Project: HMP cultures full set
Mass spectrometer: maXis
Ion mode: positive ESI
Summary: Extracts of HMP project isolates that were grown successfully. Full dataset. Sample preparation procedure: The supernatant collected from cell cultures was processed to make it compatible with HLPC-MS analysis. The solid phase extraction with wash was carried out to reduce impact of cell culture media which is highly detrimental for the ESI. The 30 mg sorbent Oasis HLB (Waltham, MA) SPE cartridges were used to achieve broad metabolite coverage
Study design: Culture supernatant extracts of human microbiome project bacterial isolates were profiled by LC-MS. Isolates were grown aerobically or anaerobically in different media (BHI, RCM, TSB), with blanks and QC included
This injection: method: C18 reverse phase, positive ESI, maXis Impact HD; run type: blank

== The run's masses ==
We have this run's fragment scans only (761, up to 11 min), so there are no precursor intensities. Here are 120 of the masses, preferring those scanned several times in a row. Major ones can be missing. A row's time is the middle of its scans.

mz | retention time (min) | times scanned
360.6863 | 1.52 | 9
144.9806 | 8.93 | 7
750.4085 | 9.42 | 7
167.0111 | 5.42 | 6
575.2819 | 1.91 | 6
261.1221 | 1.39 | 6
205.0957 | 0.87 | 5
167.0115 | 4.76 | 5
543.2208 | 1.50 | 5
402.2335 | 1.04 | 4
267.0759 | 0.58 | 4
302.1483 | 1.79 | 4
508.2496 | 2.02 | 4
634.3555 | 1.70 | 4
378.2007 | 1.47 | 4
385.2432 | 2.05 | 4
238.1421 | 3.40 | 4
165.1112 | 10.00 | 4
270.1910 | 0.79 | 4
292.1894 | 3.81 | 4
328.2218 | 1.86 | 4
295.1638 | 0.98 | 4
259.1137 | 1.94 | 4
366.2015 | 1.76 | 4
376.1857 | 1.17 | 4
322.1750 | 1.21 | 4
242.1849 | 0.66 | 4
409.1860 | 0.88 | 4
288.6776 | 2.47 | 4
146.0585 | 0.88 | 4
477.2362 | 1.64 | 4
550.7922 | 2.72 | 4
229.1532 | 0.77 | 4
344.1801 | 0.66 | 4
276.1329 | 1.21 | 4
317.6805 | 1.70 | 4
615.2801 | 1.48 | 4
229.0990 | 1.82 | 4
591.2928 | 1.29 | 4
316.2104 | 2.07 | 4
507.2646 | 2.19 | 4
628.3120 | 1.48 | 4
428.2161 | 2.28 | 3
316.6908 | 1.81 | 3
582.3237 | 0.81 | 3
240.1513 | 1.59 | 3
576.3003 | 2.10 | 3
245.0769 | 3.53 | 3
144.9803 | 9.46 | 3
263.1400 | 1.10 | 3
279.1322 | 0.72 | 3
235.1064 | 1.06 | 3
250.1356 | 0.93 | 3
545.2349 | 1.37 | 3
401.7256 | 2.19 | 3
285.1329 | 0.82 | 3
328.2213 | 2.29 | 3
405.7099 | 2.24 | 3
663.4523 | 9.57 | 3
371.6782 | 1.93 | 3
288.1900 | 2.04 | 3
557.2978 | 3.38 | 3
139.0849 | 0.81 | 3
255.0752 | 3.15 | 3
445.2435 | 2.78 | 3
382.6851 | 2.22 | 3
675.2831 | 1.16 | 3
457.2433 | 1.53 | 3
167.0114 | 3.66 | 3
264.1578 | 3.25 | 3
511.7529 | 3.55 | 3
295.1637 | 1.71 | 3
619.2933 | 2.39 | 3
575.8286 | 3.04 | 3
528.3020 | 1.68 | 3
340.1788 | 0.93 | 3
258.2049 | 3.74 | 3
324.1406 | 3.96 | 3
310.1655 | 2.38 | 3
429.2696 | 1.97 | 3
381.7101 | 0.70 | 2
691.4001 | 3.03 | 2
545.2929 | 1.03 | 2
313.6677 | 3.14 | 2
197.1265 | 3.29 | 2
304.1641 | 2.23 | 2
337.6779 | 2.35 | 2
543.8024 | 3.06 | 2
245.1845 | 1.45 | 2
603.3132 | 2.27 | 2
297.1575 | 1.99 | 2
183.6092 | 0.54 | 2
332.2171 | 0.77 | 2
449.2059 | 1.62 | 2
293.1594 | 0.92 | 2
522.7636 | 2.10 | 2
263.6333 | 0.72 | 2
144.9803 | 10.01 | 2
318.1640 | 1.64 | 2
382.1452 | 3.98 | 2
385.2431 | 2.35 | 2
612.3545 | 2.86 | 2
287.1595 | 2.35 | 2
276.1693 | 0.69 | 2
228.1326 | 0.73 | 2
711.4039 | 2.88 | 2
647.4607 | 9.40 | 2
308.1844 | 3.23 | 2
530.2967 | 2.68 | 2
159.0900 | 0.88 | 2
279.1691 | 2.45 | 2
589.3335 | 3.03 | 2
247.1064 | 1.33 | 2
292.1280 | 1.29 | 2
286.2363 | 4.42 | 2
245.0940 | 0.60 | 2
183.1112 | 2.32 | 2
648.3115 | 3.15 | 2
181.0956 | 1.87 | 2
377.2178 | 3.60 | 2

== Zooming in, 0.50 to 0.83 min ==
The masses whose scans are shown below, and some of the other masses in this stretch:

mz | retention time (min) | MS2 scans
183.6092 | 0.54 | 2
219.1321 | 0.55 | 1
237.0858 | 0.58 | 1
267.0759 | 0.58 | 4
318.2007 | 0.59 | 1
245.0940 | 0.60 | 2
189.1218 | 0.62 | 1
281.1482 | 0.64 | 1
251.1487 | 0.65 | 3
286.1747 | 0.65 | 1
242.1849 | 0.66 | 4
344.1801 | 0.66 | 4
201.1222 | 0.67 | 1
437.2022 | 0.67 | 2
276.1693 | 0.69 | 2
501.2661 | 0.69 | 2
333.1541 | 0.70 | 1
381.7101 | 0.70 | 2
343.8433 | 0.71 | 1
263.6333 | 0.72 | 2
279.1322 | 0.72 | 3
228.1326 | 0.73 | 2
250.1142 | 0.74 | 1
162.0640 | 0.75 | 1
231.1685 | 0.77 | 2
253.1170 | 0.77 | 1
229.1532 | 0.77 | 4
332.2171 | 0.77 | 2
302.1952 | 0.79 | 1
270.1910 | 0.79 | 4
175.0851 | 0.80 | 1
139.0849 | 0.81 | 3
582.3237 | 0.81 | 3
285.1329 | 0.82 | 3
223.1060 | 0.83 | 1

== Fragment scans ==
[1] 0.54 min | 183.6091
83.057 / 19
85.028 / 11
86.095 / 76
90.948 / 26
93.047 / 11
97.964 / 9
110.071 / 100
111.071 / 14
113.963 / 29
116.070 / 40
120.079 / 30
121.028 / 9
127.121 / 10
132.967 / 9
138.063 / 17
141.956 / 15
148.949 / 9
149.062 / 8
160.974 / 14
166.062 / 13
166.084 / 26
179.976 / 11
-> No confident formula. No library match.

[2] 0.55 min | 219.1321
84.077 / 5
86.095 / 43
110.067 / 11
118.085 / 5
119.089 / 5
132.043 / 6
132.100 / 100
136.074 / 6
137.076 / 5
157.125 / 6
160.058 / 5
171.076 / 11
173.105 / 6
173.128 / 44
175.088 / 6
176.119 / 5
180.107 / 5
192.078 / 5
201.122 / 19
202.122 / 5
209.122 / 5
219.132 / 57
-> Ion formula probably C9H19N2O4+. Likely class: Carboxylic acids and derivatives. This scan alone may not settle the call.
Peak assignments: 86.095 C5H12N+ (C4H7NO4 lost); 171.076 C7H11N2O3+; 173.128 C8H17N2O2+ (CH2O2 lost); 201.122 C9H17N2O3+ (H2O lost); 219.132 precursor

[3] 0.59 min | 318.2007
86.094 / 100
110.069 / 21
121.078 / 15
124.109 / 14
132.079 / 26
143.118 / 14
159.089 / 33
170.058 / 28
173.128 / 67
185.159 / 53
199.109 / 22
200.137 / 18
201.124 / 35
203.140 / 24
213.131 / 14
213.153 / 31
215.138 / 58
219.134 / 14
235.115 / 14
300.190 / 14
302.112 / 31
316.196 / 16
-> Ion formula probably C14H28N3O5+. This scan alone may not settle the call.

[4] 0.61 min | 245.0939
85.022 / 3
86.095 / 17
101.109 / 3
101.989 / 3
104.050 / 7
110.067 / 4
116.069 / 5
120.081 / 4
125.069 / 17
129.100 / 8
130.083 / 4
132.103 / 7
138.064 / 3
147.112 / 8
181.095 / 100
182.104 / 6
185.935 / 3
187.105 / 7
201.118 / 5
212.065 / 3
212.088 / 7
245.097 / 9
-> Ion formula probably C10H17N2O3S+. This scan alone may not settle the call.
Structure candidates for C10H16N2O3S [M+H]+, most likely first: Cyclo(L-Pro-OMet), C[S+]([O-])CCC1NC(=O)C2CCCN2C1=O, p=0.14; other, p=0.86
Peak assignments: 104.050 C7H6N+; 116.069 C5H10NO2+ (C5H7NOS lost); 147.112 C6H15N2O2+ (C4H2OS lost); 181.095 C9H13N2O2+ (CH4OS lost); 245.097 precursor

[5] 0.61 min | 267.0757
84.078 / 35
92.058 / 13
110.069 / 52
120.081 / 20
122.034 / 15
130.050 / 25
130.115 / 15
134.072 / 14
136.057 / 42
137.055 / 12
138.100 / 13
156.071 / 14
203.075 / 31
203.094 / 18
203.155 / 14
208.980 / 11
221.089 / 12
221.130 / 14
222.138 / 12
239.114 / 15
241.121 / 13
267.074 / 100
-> Small ions: 130.050 C5H8NO3+. No confident formula. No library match.

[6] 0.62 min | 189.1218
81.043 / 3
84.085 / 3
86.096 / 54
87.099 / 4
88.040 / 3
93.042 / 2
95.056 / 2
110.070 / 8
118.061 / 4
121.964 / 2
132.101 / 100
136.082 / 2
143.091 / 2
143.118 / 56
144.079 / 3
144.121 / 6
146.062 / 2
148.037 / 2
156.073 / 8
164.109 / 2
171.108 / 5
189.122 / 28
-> Ion C8H17N2O3+, likely [M+H]+ of C8H16N2O3; structure open. Likely class: Carboxylic acids and derivatives. This scan alone may not settle the call.
Peak assignments: 86.096 C5H12N+ (C3H5NO3 lost); 132.101 C6H14NO2+ (C2H3NO lost); 143.118 C7H15N2O+ (CH2O2 lost); 189.122 precursor

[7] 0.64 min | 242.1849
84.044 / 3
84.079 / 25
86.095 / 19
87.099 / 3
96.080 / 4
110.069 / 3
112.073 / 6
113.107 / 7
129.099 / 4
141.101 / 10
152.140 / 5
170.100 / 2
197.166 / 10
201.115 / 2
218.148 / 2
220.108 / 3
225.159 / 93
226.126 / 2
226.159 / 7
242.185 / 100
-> Ion formula probably C12H24N3O2+. This scan alone may not settle the call.
Peak assignments: 84.079 C5H10N+ (C7H14N2O2 lost); 96.080 C6H10N+ (C6H14N2O2 lost); 113.107 C6H13N2+ (C6H11NO2 lost); 141.101 C7H13N2O+ (C5H11NO lost); 225.159 C12H21N2O2+ (NH3 lost); 242.185 precursor

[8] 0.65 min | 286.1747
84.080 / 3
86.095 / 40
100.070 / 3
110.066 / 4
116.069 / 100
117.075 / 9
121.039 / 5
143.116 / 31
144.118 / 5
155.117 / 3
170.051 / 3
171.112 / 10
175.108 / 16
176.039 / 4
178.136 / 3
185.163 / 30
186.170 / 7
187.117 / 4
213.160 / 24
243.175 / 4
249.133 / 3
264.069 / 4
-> Ion C13H24N3O4+, likely [M+H]+ of C13H23N3O4; structure open. Some main peaks are unassigned, so the spectrum may be mixed.

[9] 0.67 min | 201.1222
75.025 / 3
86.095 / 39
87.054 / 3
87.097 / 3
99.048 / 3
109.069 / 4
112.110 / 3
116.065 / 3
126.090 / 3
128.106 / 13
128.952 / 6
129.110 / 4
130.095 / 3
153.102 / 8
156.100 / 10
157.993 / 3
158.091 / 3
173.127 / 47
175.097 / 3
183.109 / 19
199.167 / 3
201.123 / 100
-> Ion C9H17N2O3+, likely [M+H]+ of C9H16N2O3; structure open. This scan alone may not settle the call.
Structure candidates, most likely first: CC(C)CC1N=C(O)C(CO)N=C1O as [M+H]+, p=0.19; Serylleucine, CC(C)CC(NC(=O)C(N)CO)C(=O)O as [M+H-H2O]+, p=0.07; other, p=0.74
Peak assignments: 86.095 C5H12N+ (C4H5NO3 lost); 87.054 C3H7N2O+ (C6H10O2 lost); 126.090 C7H12NO+ (C2H5NO2 lost); 128.106 C7H14NO+ (C2H3NO2 lost); 153.102 C8H13N2O+ (CH4O2 lost); 173.127 C8H17N2O2+ (CO lost); 201.123 precursor

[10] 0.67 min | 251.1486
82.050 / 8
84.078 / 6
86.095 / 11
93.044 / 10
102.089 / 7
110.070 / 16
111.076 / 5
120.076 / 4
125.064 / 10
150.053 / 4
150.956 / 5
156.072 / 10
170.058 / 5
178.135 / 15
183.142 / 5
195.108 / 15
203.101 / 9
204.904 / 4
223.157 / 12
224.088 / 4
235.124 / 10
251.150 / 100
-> Ion formula probably C12H19N4O2+. This scan alone may not settle the call.

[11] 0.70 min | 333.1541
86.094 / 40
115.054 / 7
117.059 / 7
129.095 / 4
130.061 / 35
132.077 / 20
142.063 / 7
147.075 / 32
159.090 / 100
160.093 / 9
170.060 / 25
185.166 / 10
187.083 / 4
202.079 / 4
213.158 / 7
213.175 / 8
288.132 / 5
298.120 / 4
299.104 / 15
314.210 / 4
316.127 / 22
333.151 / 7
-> Tentatively tryptophylglutamine, NC(=O)CCC(NC(=O)C(N)Cc1c[nH]c2ccccc12)C(=O)O or a related isomer (C16H20N4O4, [M+H]+). Likely class: Carboxylic acids and derivatives.
Peak assignments: 115.054 C9H7+; 130.061 C4H8N3O2+; 147.075 C5H11N2O3+ (C11H10N2O lost); 159.090 C10H11N2+ (C6H10N2O4 lost); 170.060 C11H8NO+ (C5H13N3O3 lost); 288.132 C15H18N3O3+ (CH3NO lost); 298.120 C16H16N3O3+ (H2O + NH3 lost); 316.127 C16H18N3O4+ (NH3 lost)

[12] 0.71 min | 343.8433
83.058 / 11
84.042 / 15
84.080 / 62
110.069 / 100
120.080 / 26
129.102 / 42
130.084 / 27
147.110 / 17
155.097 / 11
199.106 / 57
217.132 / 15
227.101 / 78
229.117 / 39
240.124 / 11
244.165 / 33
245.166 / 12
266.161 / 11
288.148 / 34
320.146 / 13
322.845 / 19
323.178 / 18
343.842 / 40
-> Small ions: 84.080 C5H10N+. Commonly read as 84.080 (lysine or pipecolate immonium), though other structures fit. No confident formula. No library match.

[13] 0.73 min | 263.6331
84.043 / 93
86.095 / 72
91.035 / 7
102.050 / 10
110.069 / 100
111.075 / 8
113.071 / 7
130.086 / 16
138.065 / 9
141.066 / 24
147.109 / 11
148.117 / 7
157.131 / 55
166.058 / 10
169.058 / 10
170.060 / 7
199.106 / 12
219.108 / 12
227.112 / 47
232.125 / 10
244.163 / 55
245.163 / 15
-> No confident formula. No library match.

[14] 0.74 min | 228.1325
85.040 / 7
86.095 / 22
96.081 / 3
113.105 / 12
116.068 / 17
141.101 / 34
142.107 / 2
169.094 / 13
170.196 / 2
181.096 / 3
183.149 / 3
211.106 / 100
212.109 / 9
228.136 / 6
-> Ion formula probably C10H18N3O3+. This scan alone may not settle the call.
Structure candidates for C10H17N3O3 [M+H]+, most likely first: CC(C)CC1NC(=O)C(CC(N)=O)NC1=O, p=0.22; Cordycedipeptide A, CCC(C)C1NC(=O)C(CC(N)=O)NC1=O, p=0.09; other, p=0.69
Peak assignments: 85.040 C3H5N2O+ (C7H13NO2 lost); 141.101 C7H13N2O+ (C3H5NO2 lost); 211.106 C10H15N2O3+ (NH3 lost)

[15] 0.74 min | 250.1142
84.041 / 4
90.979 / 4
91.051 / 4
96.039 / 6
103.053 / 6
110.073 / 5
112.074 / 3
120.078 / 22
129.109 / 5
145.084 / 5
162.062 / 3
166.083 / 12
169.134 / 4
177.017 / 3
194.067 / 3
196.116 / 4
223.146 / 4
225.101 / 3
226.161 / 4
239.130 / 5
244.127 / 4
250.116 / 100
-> No confident formula. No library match.

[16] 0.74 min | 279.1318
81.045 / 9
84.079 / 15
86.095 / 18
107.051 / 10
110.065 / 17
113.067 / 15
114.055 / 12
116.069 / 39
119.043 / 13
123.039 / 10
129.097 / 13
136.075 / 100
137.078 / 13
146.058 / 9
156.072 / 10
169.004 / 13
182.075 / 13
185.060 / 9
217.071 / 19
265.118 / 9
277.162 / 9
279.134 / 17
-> [M+H]+ of C14H18N2O4; probably tyrosyl-proline, NC(Cc1ccc(O)cc1)C(=O)N1CCCC1C(=O)O or a near isomer. Likely class: Carboxylic acids and derivatives. This scan alone may not settle the call.
Structure candidates for C14H18N2O4 [M+H]+, most likely first: tyrosyl-proline, NC(Cc1ccc(O)cc1)C(=O)N1CCCC1C(=O)O, p=0.41; other, p=0.59
Peak assignments: 81.045 C4H5N2+ (C10H14O4 lost); 84.079 C5H10N+ (C9H9NO4 lost); 114.055 C5H8NO2+ (C9H11NO2 lost); 116.069 C5H10NO2+ (C9H9NO2 lost); 123.039 C2H7N2O4+ (C12H12 lost); 136.075 C8H10NO+ (C6H9NO3 lost); 146.058 C9H8NO+ (C5H11NO3 lost); 185.060 C12H9O2+; 217.071 C12H11NO3+•; 265.118 C13H17N2O4+ (CH2 lost); 279.134 precursor

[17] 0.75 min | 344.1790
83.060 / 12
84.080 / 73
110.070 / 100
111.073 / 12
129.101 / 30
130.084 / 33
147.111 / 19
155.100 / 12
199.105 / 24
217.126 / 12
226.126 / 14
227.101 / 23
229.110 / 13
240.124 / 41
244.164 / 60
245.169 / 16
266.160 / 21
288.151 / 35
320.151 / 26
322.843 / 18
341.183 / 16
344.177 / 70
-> Small ions: 84.080 C5H10N+, 83.060 C4H7N2+. Commonly read as 84.080 (lysine or pipecolate immonium), though other structures fit. No confident formula. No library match.

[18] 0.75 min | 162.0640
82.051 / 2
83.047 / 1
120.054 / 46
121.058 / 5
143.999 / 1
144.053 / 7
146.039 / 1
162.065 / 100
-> Losses from the precursor: H2O to 144.053, C2H2O to 120.054. No confident formula. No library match.

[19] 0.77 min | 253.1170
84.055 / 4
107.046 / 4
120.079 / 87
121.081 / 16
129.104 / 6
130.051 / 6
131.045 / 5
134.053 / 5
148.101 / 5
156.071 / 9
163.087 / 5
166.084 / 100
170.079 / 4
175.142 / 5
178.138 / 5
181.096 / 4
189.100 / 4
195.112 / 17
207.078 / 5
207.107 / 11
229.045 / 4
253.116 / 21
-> The ion is C12H17N2O4+. Some main peaks are unassigned, so the spectrum may be mixed.

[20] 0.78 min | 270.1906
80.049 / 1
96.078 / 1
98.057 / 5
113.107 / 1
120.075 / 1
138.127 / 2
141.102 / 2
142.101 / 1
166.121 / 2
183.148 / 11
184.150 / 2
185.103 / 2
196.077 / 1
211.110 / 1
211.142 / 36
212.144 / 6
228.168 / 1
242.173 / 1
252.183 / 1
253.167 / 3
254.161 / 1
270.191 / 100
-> Tentatively cyclo(L-Leu-Arg), CC(C)CC1NC(=O)C(CCCNC(=N)N)NC1=O or a related isomer (C12H23N5O2, [M+H]+). Likely class: Carboxylic acids and derivatives.
Structure candidates for C12H23N5O2 [M+H]+, most likely first: cyclo(L-Leu-Arg), CC(C)CC1NC(=O)C(CCCNC(=N)N)NC1=O, p=0.44; CCC(C)C1NC(=O)C(CCCNC(=N)N)NC1=O (in silico), p=0.07; other, p=0.49
Peak assignments: 138.127 C9H16N+ (C3H8N4O2 lost); 141.102 C7H13N2O+ (C5H11N3O lost); 183.148 C10H19N2O+ (C2H5N3O lost); 185.103 C7H13N4O2+ (C5H11N lost); 253.167 C12H21N4O2+ (NH3 lost); 270.191 precursor

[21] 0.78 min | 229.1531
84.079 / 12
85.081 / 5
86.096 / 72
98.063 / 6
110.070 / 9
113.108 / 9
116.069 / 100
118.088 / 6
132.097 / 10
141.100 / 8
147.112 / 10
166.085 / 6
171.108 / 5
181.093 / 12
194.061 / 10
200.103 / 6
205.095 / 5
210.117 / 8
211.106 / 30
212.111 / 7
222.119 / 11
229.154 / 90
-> Ion formula probably C11H21N2O3+. Some main peaks are unassigned, so the spectrum may be mixed.

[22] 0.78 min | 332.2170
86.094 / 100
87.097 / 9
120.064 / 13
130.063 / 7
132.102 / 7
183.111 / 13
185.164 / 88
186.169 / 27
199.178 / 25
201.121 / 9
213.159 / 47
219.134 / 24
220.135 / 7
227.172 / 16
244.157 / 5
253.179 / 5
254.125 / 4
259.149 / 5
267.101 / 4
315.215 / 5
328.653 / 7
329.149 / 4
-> The ion is C15H30N3O5+. This scan alone may not settle the call.

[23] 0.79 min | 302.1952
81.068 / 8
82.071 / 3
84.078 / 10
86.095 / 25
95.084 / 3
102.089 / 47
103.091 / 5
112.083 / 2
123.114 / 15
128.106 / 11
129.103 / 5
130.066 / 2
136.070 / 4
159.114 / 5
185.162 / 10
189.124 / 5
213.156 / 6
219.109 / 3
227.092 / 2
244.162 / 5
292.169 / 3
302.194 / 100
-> The ion is C15H28NO5+. This scan alone may not settle the call.

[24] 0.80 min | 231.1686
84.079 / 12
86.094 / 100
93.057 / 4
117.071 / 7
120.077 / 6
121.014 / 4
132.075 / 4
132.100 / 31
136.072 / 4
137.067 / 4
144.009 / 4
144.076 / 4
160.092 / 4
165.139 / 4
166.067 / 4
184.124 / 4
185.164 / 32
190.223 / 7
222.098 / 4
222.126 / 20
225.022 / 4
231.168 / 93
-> The ion is C11H23N2O3+. This scan alone may not settle the call. Some main peaks are unassigned, so the spectrum may be mixed.

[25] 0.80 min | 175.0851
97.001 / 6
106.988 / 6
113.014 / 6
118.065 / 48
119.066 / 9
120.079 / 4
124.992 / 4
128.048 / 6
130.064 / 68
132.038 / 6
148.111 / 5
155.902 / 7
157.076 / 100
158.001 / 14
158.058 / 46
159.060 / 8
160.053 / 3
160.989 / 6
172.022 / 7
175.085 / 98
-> Ion C10H11N2O+, likely [M+H]+ of C10H10N2O; structure open. This scan alone may not settle the call.
Structure candidates for C10H10N2O [M+H]+, most likely first: 2-amino-1-(1H-indol-3-yl)ethanone, NCC(=O)c1c[nH]c2ccccc12, p=0.31; other, p=0.69
Peak assignments: 118.065 C8H8N+ (C2H3NO lost); 128.048 C9H6N+ (CH5NO lost); 130.064 C9H8N+ (CH3NO lost); 157.076 C10H9N2+ (H2O lost); 158.058 C10H8NO+ (NH3 lost); 175.085 precursor

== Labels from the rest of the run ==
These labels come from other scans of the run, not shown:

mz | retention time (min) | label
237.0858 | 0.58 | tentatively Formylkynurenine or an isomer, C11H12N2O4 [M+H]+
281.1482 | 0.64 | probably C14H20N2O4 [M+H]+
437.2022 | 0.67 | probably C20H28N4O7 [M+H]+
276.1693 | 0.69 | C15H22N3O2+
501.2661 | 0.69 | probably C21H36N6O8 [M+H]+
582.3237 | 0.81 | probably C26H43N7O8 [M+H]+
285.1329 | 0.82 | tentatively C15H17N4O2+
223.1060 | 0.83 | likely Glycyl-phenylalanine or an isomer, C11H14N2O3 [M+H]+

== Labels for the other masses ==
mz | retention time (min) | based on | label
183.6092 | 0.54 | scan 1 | not assigned
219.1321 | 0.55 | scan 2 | tentatively C9H19N2O4+
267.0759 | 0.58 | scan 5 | not assigned
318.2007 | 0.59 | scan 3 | tentatively C14H28N3O5+
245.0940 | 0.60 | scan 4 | tentatively C10H17N2O3S+
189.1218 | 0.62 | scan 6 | probably C8H16N2O3 [M+H]+
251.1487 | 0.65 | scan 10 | tentatively C12H19N4O2+
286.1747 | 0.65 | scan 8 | probably C13H23N3O4 [M+H]+ (the spectrum may be mixed)
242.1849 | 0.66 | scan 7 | tentatively C12H24N3O2+
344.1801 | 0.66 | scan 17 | not assigned
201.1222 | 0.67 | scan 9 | probably C9H16N2O3 [M+H]+
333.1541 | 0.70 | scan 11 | tentatively tryptophylglutamine or an isomer, C16H20N4O4 [M+H]+
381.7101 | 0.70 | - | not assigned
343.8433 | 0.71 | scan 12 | not assigned
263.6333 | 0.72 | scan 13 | not assigned
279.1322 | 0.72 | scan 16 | likely tyrosyl-proline or an isomer, C14H18N2O4 [M+H]+
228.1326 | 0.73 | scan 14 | tentatively C10H18N3O3+
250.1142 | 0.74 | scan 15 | not assigned
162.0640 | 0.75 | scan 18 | not assigned
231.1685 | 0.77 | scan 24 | probably C11H23N2O3+ (the spectrum may be mixed)
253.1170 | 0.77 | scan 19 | probably C12H17N2O4+ (the spectrum may be mixed)
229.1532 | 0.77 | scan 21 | tentatively C11H21N2O3+ (the spectrum may be mixed)
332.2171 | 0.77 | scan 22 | probably C15H30N3O5+
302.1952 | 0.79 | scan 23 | probably C15H28NO5+
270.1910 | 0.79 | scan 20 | tentatively cyclo(L-Leu-Arg) or an isomer, C12H23N5O2 [M+H]+
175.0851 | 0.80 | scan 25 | probably C10H10N2O [M+H]+
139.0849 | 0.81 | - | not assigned